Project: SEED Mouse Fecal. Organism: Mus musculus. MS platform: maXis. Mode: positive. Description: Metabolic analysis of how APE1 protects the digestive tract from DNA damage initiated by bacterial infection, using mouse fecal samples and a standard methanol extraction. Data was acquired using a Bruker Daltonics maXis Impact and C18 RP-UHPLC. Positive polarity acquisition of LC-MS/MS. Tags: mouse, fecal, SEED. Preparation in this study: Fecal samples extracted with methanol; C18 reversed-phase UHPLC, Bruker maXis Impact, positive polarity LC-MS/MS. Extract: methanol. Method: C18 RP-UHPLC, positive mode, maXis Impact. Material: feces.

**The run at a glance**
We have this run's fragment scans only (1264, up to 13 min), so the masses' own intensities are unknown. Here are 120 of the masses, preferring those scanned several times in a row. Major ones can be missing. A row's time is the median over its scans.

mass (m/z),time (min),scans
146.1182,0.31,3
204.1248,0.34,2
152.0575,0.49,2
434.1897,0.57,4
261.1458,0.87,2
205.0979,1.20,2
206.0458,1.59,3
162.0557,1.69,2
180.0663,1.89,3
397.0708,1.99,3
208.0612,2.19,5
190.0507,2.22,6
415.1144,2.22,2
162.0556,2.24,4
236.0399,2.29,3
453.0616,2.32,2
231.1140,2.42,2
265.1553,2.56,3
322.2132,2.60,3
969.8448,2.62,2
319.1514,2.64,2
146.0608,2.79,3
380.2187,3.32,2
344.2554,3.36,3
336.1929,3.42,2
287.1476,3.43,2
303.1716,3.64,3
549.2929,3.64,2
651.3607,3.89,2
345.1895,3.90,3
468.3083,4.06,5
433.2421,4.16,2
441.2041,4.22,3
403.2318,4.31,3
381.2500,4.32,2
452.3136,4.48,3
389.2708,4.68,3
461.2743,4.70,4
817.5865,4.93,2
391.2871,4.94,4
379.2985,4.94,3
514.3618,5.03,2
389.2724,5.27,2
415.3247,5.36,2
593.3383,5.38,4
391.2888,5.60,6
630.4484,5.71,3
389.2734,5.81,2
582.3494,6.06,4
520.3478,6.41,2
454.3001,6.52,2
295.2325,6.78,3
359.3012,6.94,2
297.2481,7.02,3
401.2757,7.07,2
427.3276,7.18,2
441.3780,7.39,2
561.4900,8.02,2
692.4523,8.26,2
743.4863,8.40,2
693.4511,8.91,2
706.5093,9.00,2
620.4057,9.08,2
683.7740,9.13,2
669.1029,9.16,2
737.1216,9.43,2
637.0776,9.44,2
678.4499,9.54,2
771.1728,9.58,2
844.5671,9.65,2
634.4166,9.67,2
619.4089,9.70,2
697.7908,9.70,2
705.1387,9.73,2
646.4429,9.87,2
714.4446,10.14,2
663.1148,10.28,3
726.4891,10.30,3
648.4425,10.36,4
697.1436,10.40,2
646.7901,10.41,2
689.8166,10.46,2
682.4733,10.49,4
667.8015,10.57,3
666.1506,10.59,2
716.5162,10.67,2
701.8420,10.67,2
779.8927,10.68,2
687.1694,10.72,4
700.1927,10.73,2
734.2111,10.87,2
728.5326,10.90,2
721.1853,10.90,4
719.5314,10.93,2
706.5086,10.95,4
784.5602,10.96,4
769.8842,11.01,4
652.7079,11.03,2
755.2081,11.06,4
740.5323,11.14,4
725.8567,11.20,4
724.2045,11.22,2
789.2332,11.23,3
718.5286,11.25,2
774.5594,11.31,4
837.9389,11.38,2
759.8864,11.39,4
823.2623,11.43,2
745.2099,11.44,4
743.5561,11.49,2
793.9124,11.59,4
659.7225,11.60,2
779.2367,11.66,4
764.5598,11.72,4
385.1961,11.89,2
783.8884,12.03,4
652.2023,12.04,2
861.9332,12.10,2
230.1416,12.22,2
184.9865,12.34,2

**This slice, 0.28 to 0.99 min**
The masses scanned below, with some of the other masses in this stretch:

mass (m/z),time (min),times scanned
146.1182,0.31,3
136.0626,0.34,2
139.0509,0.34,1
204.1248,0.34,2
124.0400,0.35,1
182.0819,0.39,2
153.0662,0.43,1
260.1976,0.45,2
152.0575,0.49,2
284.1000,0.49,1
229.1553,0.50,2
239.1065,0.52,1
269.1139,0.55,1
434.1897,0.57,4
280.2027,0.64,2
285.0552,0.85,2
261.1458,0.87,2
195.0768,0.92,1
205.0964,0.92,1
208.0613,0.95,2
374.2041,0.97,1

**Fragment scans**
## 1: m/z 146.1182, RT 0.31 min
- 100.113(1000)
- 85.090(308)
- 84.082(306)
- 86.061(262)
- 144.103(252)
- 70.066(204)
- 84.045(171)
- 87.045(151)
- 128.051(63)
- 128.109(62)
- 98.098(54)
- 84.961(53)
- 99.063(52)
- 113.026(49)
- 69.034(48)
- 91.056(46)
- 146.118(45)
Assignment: Composition C7H16NO2+; not identified further. Confidence 1.00. Class: Carboxylic acids and derivatives.
Assigned peaks: 69.034 = C4H5O+; 70.066 = C4H8N+ loss of C3H8O2; 84.045 = C4H6NO+; 84.082 = C5H10N+ loss of C2H6O2; 86.061 = C4H8NO+ loss of C3H8O; 87.045 = C4H7O2+ loss of C3H9N; 100.113 = C6H14N+ loss of CH2O2; 146.118 = precursor

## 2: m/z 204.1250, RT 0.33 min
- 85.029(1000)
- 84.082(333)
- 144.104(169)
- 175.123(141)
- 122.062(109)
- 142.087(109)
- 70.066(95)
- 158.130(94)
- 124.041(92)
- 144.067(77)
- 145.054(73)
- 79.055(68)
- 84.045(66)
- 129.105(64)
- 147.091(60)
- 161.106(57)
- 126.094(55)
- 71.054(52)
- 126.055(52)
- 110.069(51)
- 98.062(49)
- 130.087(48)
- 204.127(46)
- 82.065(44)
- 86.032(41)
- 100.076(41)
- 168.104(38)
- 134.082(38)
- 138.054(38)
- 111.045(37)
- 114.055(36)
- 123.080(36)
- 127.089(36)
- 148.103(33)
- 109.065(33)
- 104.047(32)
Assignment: Composition C9H18NO4+; not identified further. Confidence 0.97.
Assigned peaks: 70.066 = C4H8N+; 79.055 = C6H7+; 82.065 = C5H8N+; 84.045 = C4H6NO+; 84.082 = C5H10N+; 85.029 = C4H5O2+; 100.076 = C5H10NO+; 122.062 = C7H8NO+; 124.041 = C6H6NO2+; 126.055 = C6H8NO2+; 130.087 = C6H12NO2+ loss of C3H6O2; 142.087 = C7H12NO2+ loss of C2H6O2; 144.067 = C6H10NO3+ loss of C3H8O; 204.127 = precursor

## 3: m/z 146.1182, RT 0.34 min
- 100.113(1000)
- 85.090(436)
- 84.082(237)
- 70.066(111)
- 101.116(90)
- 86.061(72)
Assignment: Composition C7H16NO2+; not identified further. Confidence 1.00. Class: Carboxylic acids and derivatives.
Assigned peaks: 70.066 = C4H8N+ loss of C3H8O2; 84.082 = C5H10N+ loss of C2H6O2; 86.061 = C4H8NO+ loss of C3H8O; 100.113 = C6H14N+ loss of CH2O2

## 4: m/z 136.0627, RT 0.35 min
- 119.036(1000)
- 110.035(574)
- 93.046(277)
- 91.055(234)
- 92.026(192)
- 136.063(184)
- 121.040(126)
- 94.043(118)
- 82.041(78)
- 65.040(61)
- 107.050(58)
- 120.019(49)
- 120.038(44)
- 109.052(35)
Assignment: Composition C5H6N5+; not identified further. A better scan would help confirm this.

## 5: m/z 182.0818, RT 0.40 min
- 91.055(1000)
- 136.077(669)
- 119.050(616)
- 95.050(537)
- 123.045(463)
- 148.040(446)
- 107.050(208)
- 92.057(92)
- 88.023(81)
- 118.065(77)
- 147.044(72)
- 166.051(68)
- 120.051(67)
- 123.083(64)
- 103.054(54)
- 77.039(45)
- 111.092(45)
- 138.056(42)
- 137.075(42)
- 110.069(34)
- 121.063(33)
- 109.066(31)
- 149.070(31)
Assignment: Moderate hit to Tyrosine, NC(Cc1ccc(O)cc1)C(=O)O; C9H11NO3 as [M+H]+. The formula is firmer than the structure. (Organic acids and derivatives > Carboxylic acids and derivatives).
Assigned peaks: 77.039 = C6H5+; 91.055 = C7H7+ loss of C2H5NO3; 95.050 = C6H7O+ loss of C3H5NO2; 107.050 = C7H7O+ loss of C2H5NO2; 109.066 = C7H9O+ loss of C2H3NO2; 119.050 = C8H7O+ loss of CH5NO2; 123.045 = C7H7O2+ loss of C2H5NO; 136.077 = C8H10NO+ loss of CH2O2; 147.044 = C9H7O2+ loss of H2O + NH3

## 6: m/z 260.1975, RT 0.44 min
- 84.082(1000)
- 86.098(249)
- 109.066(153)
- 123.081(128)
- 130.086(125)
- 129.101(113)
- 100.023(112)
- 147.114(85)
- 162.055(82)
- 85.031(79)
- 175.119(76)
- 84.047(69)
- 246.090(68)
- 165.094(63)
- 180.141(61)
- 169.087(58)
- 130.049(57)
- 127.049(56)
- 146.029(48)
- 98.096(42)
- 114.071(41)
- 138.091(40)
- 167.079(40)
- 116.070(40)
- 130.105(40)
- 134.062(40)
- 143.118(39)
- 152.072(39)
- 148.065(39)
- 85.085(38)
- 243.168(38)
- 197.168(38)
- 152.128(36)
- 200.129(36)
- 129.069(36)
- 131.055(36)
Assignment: C12H26N3O3+; most likely C12H25N3O3 as [M+H]+. No structure assigned. Confidence 0.78. Class: Carboxylic acids and derivatives.
Assigned peaks: 84.082 = C5H10N+; 86.098 = C5H12N+; 98.096 = C6H12N+; 109.066 = C7H9O+; 123.081 = C8H11O+; 138.091 = C8H12NO+; 147.114 = C6H15N2O2+; 180.141 = C11H18NO+

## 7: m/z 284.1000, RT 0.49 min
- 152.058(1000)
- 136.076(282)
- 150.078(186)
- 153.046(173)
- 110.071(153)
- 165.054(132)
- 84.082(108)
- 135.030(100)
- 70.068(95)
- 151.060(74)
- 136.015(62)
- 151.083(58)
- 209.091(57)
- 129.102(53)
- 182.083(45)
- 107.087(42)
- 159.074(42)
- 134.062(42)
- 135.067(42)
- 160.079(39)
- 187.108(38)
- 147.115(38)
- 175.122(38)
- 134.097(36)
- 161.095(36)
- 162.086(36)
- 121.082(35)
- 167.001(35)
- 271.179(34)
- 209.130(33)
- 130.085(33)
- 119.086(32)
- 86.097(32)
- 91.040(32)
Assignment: C10H14N5O5+; most likely C10H13N5O5 as [M+H]+. No structure assigned. Confidence 1.00.
Structure candidates for C10H13N5O5 [M+H]+, most likely first: 19% Guanosine, Nc1nc2c(ncn2C2OC(CO)C(O)C2O)c(=O)[nH]1; 6% Crotonoside, Nc1nc(O)nc2c1ncn2C1OC(CO)C(O)C1O; 75% none of these
Assigned peaks: 84.082 = C5H10N+; 134.062 = C8H8NO+; 135.030 = C4H7O5+; 136.076 = C8H10NO+; 150.078 = C6H8N5+; 152.058 = C5H6N5O+; 165.054 = C7H7N3O2+•

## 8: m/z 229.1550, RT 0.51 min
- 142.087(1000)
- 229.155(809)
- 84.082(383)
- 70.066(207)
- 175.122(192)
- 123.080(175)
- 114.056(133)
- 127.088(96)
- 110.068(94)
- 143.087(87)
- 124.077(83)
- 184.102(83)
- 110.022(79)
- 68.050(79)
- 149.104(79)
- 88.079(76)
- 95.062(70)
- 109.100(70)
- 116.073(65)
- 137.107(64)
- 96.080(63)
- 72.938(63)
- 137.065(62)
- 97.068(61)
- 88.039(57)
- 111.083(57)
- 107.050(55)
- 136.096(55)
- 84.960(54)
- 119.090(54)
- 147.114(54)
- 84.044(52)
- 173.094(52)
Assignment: [M]+ of C11H21N2O3; best candidate, uncertain: Tmap, CC(C(=O)N1CCCC1C(=O)[O-])[N+](C)(C)C. Confidence 0.64. Class: Carboxylic acids and derivatives. A better scan would help confirm this.
Structure candidates for C11H20N2O3 [M]+, most likely first: 64% Tmap, CC(C(=O)N1CCCC1C(=O)[O-])[N+](C)(C)C; 36% none of these
Assigned peaks: 68.050 = C4H6N+; 70.066 = C4H8N+; 84.044 = C4H6NO+; 84.082 = C5H10N+; 95.062 = C5H7N2+; 107.050 = C7H7O+; 114.056 = C5H8NO2+; 124.077 = C7H10NO+; 127.088 = C6H11N2O+; 137.107 = C8H13N2+ loss of C3H8O3; 142.087 = C7H12NO2+ loss of C4H9NO; 147.114 = C6H15N2O2+ loss of C5H6O; 173.094 = C7H13N2O3+ loss of C4H8; 229.155 = precursor

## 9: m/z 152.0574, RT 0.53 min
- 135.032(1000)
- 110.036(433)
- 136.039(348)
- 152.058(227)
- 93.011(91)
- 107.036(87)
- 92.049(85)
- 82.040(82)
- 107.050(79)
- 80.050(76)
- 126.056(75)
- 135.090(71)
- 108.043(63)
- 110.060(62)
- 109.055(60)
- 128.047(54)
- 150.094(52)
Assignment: Composition C5H6N5O+; not identified further. Confidence 1.00. Class: Imidazopyrimidines.
Assigned peaks: 82.040 = C3H4N3+ loss of C2H2N2O; 107.036 = C4H3N4+ loss of CH3NO; 110.036 = C4H4N3O+ loss of CH2N2; 135.032 = C5H3N4O+ loss of NH3; 136.039 = C5H4N4O+•; 152.058 = precursor

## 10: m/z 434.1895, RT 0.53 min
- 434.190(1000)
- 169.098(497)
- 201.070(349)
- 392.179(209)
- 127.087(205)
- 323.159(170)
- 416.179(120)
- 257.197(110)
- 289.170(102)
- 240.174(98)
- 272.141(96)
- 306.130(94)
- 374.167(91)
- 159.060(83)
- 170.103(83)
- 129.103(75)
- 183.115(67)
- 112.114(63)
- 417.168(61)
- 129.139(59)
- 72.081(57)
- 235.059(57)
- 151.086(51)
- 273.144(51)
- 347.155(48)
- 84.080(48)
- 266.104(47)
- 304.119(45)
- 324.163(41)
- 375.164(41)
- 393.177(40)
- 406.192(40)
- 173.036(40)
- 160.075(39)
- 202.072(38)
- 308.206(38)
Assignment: Ion formula probably C17H32N5O4S2+. A better scan would help confirm this. Confidence 0.76.
Assigned peaks: 72.081 = C4H10N+; 127.087 = C6H11N2O+; 129.103 = C6H13N2O+; 129.139 = C7H17N2+; 151.086 = C6H9N5+•; 159.060 = C6H11N2OS+; 169.098 = C8H13N2O2+; 173.036 = C9H5N2O2+; 183.115 = C9H15N2O2+; 201.070 = C8H13N2O2S+; 266.104 = C14H20NS2+; 273.144 = C16H21N2S+; 289.170 = C12H25N4O2S+; 306.130 = C15H20N3O2S+; 323.159 = C12H27N4O2S2+; 347.155 = C17H23N4O2S+; 392.179 = C15H30N5O3S2+ loss of C2H2O; 416.179 = C17H30N5O3S2+ loss of H2O; 434.190 = precursor

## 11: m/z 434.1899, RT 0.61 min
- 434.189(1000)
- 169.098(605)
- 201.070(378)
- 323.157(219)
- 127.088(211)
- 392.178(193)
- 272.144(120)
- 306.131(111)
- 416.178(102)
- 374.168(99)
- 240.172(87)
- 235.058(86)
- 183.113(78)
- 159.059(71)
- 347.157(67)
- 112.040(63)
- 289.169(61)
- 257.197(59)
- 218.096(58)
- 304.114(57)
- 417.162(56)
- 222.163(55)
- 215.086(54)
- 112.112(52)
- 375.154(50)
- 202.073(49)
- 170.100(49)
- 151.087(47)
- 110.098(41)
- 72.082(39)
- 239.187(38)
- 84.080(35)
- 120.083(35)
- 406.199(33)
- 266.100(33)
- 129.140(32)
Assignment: Mass differences fit C2H4O2 to 374.168. Small ions: 129.140 C7H17N2+, 127.088 C6H11N2O+, 112.112 C7H14N+, 112.040 C5H6NO2+, 110.098 C7H12N+, 72.082 C4H10N+. Candidate ion formulas, none certain: C19H33ClN3O4S+ 0.17. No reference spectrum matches.

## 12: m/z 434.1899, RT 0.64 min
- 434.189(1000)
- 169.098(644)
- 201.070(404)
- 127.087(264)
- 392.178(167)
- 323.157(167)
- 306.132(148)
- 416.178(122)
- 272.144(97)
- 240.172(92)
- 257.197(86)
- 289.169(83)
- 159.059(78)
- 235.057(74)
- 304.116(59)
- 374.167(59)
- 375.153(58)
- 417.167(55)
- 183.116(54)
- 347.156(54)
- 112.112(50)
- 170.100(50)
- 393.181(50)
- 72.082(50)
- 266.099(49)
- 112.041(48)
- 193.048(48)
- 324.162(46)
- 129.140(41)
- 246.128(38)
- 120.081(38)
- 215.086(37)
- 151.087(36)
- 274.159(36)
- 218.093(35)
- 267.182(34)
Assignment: Mass differences fit H2O to 416.178, C2H2O to 392.178. Small ions: 129.140 C7H17N2+, 120.081 C8H10N+, 112.041 C5H6NO2+, 72.082 C4H10N+. No confident formula. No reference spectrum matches.

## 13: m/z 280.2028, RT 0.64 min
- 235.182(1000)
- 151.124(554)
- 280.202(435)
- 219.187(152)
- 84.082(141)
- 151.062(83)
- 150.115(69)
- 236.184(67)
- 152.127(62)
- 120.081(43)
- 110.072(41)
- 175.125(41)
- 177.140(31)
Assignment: Composition C15H26N3O2+; not identified further. Confidence 0.99. Class: Carboxylic acids and derivatives.
Assigned peaks: 84.082 = C5H10N+; 110.072 = C5H8N3+; 120.081 = C8H10N+; 151.124 = C9H15N2+; 175.125 = C11H15N2+; 219.187 = C14H23N2+ loss of CH3NO2; 235.182 = C14H23N2O+ loss of CH3NO; 280.202 = precursor

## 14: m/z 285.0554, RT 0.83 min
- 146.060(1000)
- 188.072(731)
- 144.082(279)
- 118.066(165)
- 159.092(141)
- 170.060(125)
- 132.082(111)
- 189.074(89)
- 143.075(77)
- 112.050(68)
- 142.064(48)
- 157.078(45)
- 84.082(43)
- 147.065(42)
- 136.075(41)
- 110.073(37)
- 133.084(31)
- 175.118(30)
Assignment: Likely 3-(1H-indol-3-yl)-2-(sulfoamino)propanoic acid, O=C(O)C(Cc1c[nH]c2ccccc12)NS(=O)(=O)O (C11H12N2O5S, [M+H]+). Confidence 0.72.
Structure candidates for C11H12N2O5S [M+H]+, most likely first: 72% 3-(1H-indol-3-yl)-2-(sulfoamino)propanoic acid, O=C(O)C(Cc1c[nH]c2ccccc12)NS(=O)(=O)O; 28% none of these
Assigned peaks: 84.082 = C5H10N+; 118.066 = C8H8N+; 132.082 = C9H10N+; 144.082 = C10H10N+; 146.060 = C9H8NO+; 159.092 = C10H11N2+ tryptophan immonium; 188.072 = C11H10NO2+ loss of H3NO3S

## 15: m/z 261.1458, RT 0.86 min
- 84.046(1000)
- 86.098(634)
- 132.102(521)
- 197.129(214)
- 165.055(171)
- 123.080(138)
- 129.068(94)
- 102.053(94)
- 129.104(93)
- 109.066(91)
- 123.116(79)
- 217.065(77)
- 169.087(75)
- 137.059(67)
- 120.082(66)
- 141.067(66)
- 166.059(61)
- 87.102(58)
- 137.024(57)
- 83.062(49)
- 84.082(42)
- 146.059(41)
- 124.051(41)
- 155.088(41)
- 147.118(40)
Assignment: C11H21N2O5+; most likely C11H20N2O5 as [M+H]+. No structure assigned. Confidence 0.95. Class: Carboxylic acids and derivatives.
Structure candidates for C11H20N2O5 [M+H]+, most likely first: 50% Glu-Leu, CC(C)CC(NC(=O)C(N)CCC(=O)O)C(=O)O; 4% glutamylisoleucine, CCC(C)C(NC(=O)C(N)CCC(=O)O)C(=O)O; 46% none of these
Assigned peaks: 84.046 = C4H6NO+; 84.082 = C5H10N+; 86.098 = C5H12N+; 109.066 = C7H9O+; 120.082 = C8H10N+; 123.080 = C8H11O+; 129.104 = C6H13N2O+; 132.102 = C6H14NO2+; 137.024 = C7H5O3+; 141.067 = C6H9N2O2+; 165.055 = C9H9O3+; 169.087 = C9H13O3+ loss of C2H8N2O2; 197.129 = C10H17N2O2+ loss of CH2O2 + H2O

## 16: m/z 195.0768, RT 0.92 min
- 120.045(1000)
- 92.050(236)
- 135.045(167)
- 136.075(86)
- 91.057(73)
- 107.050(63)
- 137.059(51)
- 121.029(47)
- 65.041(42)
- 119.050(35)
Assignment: C9H11N2O3+; most likely C9H10N2O3 as [M+H]+. No structure assigned. Confidence 0.95.
Assigned peaks: 92.050 = C6H6N+; 107.050 = C7H7O+ loss of C2H4N2O2; 120.045 = C7H6NO+ loss of C2H5NO2; 121.029 = C7H5O2+ loss of C2H6N2O; 135.045 = C8H7O2+ loss of CH4N2O

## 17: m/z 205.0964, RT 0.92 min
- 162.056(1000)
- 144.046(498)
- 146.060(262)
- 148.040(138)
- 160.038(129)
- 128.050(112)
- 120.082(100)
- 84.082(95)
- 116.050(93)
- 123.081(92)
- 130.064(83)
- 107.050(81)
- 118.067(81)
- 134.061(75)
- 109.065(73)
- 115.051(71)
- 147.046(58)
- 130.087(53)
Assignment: Mass differences fit C2H7N to 160.038. Small ions: 128.050 C9H6N+, 120.082 C8H10N+, 116.050 C8H6N+, 115.051 C4H7N2O2+, 107.050 C7H7O+, 84.082 C5H10N+. No confident formula. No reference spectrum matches.

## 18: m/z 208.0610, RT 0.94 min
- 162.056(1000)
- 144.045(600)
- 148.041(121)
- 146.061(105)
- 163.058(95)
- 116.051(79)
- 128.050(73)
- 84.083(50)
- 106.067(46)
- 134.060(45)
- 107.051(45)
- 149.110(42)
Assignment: C10H10NO4+; most likely C10H9NO4 as [M+H]+. No structure assigned. Confidence 0.97. Class: Indoles and derivatives.
Structure candidates for C10H9NO4 [M+H]+, most likely first: 14% 2-(7-hydroxy-2-oxo-1,3-dihydroindol-3-yl)acetic acid, O=C(O)CC1C(=O)Nc2c(O)cccc21; 5% 2-(6-hydroxy-2-oxo-1,3-dihydroindol-3-yl)acetic acid, O=C(O)CC1C(=O)Nc2cc(O)ccc21; 3% 2-(5-hydroxy-2-oxo-1,3-dihydroindol-3-yl)acetic acid, O=C(O)CC1C(=O)Nc2ccc(O)cc21 (in silico); 78% none of these
Assigned peaks: 128.050 = C9H6N+ loss of CH4O4; 144.045 = C9H6NO+ loss of CH2O2 + H2O; 146.061 = C9H8NO+ loss of CH2O3; 148.041 = C8H6NO2+ loss of C2H4O2; 162.056 = C9H8NO2+ loss of CH2O2

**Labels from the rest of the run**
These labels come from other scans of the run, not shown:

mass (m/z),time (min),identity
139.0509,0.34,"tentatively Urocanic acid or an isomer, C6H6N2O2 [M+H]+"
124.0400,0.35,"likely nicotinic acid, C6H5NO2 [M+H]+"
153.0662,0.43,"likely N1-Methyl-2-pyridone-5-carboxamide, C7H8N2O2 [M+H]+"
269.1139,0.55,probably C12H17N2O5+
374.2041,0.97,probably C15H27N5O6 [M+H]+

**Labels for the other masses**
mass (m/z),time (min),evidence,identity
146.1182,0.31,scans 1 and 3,C7H16NO2+
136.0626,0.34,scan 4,probably C5H6N5+
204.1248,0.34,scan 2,C9H18NO4+
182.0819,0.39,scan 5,"tentatively Tyrosine or an isomer, C9H11NO3 [M+H]+"
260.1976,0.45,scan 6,probably C12H25N3O3 [M+H]+
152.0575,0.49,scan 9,C5H6N5O+
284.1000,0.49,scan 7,probably C10H13N5O5 [M+H]+
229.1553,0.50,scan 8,"tentatively Tmap, C11H21N2O3 [M]+"
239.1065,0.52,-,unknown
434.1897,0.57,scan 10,tentatively C17H32N5O4S2+
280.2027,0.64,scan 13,C15H26N3O2+
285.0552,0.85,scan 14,"likely 3-(1H-indol-3-yl)-2-(sulfoamino)propanoic acid, C11H12N2O5S [M+H]+"
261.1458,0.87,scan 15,probably C11H20N2O5 [M+H]+
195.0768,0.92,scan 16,probably C9H10N2O3 [M+H]+
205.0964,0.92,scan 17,unknown
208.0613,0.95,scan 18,probably C10H9NO4 [M+H]+